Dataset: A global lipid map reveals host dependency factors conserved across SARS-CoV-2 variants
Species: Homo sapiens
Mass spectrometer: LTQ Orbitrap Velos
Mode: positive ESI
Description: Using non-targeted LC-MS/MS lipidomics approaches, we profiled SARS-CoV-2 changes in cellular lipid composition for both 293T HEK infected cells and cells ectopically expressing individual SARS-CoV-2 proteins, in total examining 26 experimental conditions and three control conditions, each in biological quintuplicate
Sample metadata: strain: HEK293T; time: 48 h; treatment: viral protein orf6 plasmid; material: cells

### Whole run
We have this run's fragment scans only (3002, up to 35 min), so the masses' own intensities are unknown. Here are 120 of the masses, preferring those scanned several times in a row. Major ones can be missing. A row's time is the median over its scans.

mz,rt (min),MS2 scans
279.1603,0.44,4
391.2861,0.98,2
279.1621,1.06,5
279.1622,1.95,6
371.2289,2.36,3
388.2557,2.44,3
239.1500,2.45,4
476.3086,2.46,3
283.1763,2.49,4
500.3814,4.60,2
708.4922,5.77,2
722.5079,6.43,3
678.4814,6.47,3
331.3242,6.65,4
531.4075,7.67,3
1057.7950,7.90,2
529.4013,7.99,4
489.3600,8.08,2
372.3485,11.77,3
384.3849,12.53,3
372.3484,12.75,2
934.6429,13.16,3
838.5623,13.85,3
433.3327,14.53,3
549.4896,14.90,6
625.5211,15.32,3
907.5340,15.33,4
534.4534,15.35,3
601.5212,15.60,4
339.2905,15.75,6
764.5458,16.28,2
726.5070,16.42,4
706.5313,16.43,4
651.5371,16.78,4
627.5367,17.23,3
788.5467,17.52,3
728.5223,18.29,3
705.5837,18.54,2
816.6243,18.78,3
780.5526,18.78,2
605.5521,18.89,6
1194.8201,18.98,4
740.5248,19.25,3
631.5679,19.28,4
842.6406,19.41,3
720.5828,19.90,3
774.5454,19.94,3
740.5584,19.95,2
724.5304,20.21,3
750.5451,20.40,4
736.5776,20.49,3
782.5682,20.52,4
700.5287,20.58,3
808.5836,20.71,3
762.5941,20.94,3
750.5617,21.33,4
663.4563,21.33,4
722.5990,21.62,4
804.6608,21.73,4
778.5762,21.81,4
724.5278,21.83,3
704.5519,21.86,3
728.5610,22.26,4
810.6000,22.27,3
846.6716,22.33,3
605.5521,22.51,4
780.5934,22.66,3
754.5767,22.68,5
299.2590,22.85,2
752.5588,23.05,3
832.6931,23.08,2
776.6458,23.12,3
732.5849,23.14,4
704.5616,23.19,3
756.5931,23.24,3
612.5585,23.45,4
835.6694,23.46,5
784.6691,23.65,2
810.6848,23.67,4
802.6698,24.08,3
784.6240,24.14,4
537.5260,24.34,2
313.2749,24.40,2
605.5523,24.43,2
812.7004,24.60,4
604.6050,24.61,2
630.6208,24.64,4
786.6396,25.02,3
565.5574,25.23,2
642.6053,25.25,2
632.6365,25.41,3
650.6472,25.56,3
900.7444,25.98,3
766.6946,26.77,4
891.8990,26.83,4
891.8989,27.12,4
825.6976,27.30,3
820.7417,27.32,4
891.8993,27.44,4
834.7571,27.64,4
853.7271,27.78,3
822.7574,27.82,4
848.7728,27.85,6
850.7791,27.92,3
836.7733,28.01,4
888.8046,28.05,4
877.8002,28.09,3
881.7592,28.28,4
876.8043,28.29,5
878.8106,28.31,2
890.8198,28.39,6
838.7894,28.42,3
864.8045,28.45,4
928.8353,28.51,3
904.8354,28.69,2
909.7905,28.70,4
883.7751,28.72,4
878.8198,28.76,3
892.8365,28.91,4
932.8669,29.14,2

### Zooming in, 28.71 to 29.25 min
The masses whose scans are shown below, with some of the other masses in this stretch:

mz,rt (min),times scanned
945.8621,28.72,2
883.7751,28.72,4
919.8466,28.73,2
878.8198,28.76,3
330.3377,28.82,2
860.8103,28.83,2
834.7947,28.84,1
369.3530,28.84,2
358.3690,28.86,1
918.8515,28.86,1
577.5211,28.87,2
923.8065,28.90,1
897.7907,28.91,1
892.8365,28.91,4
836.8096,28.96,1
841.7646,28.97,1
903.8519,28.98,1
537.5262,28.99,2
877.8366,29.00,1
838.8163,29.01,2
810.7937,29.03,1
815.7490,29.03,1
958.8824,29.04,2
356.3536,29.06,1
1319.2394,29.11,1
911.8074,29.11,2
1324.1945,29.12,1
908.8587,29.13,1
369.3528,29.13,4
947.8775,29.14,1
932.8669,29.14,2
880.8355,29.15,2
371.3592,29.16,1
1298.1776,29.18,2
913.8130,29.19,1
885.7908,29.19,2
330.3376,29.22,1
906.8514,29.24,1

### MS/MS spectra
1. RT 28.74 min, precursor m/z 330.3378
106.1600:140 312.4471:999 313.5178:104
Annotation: Tentative composition C20H44NO2+. This scan alone may not settle the call. Some main peaks are unassigned, so the spectrum may be mixed.

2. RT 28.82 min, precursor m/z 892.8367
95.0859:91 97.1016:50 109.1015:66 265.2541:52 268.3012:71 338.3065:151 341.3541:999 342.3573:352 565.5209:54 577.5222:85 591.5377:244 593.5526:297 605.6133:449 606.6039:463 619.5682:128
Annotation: The ion is C56H110NO6+.

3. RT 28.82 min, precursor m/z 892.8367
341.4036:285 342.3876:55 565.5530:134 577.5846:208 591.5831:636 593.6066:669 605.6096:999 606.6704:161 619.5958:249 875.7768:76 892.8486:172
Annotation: The ion is C56H110NO6+. This scan alone may not settle the call.

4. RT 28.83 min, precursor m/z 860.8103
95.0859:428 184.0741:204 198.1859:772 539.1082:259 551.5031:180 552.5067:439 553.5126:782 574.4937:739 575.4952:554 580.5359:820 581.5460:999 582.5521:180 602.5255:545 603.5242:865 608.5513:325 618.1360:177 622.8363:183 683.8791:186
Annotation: Tentative composition C55H106NO5+.

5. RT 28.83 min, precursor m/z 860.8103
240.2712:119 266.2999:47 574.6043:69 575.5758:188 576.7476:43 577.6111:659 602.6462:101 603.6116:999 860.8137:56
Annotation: Tentative composition C55H106NO5+.

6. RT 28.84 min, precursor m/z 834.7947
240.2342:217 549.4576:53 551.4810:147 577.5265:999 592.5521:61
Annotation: Tentative composition C53H104NO5+. This scan alone may not settle the call. Some main peaks are unassigned, so the spectrum may be mixed.

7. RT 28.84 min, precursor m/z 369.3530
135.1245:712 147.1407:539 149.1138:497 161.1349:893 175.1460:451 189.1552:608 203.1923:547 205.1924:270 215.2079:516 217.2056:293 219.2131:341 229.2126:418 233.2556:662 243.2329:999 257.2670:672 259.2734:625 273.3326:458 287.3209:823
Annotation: The ion is C27H45+. This scan alone may not settle the call. Some main peaks are unassigned, so the spectrum may be mixed.

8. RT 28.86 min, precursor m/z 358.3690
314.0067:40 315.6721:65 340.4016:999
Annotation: Tentative composition C22H48NO2+. Some main peaks are unassigned, so the spectrum may be mixed.

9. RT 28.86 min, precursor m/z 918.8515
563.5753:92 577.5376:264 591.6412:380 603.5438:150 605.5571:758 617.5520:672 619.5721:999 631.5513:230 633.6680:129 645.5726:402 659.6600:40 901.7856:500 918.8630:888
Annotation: The ion is C58H112NO6+.

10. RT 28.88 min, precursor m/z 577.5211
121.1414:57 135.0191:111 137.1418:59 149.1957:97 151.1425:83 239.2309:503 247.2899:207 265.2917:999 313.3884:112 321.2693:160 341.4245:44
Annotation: The ion is C37H69O4+. This scan alone may not settle the call. Some main peaks are unassigned, so the spectrum may be mixed.

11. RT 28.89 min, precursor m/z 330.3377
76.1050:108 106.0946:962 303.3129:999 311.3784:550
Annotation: The ion is C20H44NO2+. Some main peaks are unassigned, so the spectrum may be mixed.

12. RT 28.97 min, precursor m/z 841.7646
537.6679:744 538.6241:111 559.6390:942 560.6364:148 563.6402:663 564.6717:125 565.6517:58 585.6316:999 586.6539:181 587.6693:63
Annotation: Tentative composition C53H102NaO5+. This ion alone may not settle the call.

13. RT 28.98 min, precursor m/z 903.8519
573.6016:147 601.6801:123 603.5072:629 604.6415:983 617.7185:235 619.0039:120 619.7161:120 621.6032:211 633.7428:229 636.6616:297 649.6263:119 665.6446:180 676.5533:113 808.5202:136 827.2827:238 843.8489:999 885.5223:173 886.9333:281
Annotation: Tentative composition C57H111N2O5+. This ion alone may not settle the call.

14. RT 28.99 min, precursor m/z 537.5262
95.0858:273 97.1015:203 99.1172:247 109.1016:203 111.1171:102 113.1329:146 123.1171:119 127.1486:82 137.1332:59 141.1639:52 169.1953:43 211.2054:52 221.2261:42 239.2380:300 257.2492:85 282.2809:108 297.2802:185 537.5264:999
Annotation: Formula candidates: C35H69O3+ 0.87. Top candidate: [M+H]+ of C35H68O3. Under C35H69O3+: assigned ions: 297.2802 C19H37O2+, 257.2492 C16H33O2+, 239.2380 C16H31O+, 169.1953 C12H25+, 141.1639 C10H21+, 137.1332 C10H17+, 127.1486 C9H19+, 123.1171 C9H15+, 113.1329 C8H17+, 111.1171 C8H15+, 109.1016 C8H13+, 99.1172 C7H15+, 97.1015 C7H13+, 95.0858 C7H11+.

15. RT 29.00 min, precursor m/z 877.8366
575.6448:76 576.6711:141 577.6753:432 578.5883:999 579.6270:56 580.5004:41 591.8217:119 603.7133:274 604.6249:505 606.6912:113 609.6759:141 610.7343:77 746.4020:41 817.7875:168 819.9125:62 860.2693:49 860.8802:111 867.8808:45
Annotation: Tentative composition C55H109N2O5+. This scan alone may not settle the call.

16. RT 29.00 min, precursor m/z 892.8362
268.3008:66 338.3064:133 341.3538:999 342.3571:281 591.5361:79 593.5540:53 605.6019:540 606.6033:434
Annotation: The ion is C56H110NO6+. Some main peaks are unassigned, so the spectrum may be mixed.

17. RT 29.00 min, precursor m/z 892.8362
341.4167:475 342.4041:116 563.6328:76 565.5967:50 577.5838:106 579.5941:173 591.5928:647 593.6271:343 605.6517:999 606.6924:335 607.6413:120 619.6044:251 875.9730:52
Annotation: Tentative composition C56H110NO6+.

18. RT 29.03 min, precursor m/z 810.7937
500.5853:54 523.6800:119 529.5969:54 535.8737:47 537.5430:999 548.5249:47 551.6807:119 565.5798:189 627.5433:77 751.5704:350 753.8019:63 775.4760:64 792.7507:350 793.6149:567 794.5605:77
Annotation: Tentative composition C51H104NO5+. This scan alone may not settle the call.

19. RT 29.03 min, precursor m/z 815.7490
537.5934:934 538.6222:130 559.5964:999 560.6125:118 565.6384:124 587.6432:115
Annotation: Tentative composition C51H100NaO5+. This ion alone may not settle the call.

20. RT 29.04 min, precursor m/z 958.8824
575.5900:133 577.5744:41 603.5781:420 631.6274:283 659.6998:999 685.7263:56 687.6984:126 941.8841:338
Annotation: The ion is C61H116NO6+. This scan alone may not settle the call.

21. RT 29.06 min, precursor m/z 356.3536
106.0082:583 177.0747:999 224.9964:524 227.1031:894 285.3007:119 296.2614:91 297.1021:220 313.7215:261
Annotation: Tentative composition C22H46NO2+. Some main peaks are unassigned, so the spectrum may be mixed.

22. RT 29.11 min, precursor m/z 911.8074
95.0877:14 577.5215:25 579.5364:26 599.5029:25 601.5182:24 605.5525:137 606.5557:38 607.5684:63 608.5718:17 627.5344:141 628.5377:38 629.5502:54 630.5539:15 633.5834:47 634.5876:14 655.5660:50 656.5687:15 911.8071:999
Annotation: C57H108NaO6+; most likely C57H108O6 as [M+Na]+. No structure assigned. (p = 0.87). Likely class: Glycerolipids.
Annotated peaks: 911.8071 C57H108NaO6+ (precursor); 655.5660 C41H76NaO4+; 629.5502 C39H74NaO4+; 627.5344 C39H72NaO4+; 607.5684 C39H75O4+; 605.5525 C39H73O4+; 601.5182 C37H70NaO4+; 599.5029 C37H68NaO4+; 577.5215 C37H69O4+

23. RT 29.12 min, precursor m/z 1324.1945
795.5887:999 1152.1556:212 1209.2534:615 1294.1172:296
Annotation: The ion is C90H156NaO4+. This ion alone may not settle the call.

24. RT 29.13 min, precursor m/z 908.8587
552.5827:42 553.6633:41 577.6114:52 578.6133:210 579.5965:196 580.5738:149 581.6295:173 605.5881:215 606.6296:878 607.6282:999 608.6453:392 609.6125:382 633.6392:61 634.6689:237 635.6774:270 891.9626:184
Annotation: Tentative composition C57H112NO6+. What was isolated is the M+2 isotope of that ion.

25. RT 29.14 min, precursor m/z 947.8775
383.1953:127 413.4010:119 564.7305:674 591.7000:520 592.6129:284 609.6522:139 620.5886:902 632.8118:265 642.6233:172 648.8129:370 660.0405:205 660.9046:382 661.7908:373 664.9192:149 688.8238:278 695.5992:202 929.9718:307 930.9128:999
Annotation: Tentative composition C59H115N2O6+. This ion alone may not settle the call.

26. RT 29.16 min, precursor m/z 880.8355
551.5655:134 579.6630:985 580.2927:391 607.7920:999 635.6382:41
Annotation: Tentative composition C55H110NO6+. This scan alone may not settle the call.

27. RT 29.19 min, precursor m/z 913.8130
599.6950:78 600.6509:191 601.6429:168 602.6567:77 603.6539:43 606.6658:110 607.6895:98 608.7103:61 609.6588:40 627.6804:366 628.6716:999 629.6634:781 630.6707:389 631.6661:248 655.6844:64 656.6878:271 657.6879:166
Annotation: Tentative composition C57H108NaO6+. What was isolated is the M+2 isotope of that ion.

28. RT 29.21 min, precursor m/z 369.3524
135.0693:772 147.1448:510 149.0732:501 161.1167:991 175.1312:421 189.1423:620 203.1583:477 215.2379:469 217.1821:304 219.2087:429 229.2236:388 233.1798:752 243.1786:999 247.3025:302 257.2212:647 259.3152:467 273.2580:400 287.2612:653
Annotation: Tentative composition C27H45+. This scan alone may not settle the call. Some main peaks are unassigned, so the spectrum may be mixed.

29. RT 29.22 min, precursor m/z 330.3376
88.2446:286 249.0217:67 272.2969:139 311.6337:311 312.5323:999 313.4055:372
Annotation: The ion is C20H44NO2+. This scan alone may not settle the call. Some main peaks are unassigned, so the spectrum may be mixed.

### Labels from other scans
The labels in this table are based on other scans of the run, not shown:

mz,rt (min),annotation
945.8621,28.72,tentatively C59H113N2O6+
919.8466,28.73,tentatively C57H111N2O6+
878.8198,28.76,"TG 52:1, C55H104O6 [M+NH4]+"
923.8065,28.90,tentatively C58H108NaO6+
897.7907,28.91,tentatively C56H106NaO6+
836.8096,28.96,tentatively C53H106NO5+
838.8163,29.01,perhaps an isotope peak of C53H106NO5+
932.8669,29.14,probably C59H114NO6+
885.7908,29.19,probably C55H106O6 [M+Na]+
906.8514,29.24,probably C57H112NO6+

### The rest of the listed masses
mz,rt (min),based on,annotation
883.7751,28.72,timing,probably [M+Na]+ of the molecule that gives 878.8198 (TG 52:1)
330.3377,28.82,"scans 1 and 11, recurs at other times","tentatively C20H44NO2+ (the spectrum may be mixed) (perhaps background, or a peak's tail)"
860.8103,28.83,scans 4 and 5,tentatively C55H106NO5+
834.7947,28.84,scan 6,tentatively C53H104NO5+ (the spectrum may be mixed)
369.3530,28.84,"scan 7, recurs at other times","probably C27H45+ (the spectrum may be mixed) (perhaps background, or a peak's tail)"
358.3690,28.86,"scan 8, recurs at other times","tentatively C22H48NO2+ (the spectrum may be mixed) (perhaps background, or a peak's tail)"
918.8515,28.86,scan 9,probably C58H112NO6+
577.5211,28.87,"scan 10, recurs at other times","probably C37H69O4+ (the spectrum may be mixed) (perhaps background, or a peak's tail)"
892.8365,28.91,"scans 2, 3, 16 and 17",probably C56H110NO6+
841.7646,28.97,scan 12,tentatively C53H102NaO5+
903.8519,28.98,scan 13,tentatively C57H111N2O5+
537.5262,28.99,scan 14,unassigned
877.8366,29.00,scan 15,tentatively C55H109N2O5+
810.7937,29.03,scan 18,tentatively C51H104NO5+
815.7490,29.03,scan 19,tentatively C51H100NaO5+
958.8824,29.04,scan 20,probably C61H116NO6+
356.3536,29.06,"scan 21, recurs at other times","tentatively C22H46NO2+ (the spectrum may be mixed) (perhaps background, or a peak's tail)"
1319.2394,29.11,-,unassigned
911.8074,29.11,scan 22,probably C57H108O6 [M+Na]+
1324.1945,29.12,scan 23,probably C90H156NaO4+
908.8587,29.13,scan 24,perhaps an isotope peak of C57H112NO6+
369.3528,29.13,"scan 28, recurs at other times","tentatively C27H45+ (the spectrum may be mixed) (perhaps background, or a peak's tail)"
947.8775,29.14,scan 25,tentatively C59H115N2O6+
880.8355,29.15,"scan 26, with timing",probably [M+NH4]+ of the molecule that gives 885.7908 (C55H106O6)
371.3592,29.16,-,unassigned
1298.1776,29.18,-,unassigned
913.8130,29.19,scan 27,perhaps an isotope peak of C57H108NaO6+
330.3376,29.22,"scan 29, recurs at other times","probably C20H44NO2+ (the spectrum may be mixed) (perhaps background, or a peak's tail)"

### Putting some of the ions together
- At 28.76 min, 2 masses probably come from one molecule, TG 52:1 (C55H104O6): 878.8198 [M+NH4]+ and 883.7751 [M+Na]+.
- At 29.19 min, 2 masses probably come from one molecule, C55H106O6: 885.7908 [M+Na]+ and 880.8355 [M+NH4]+.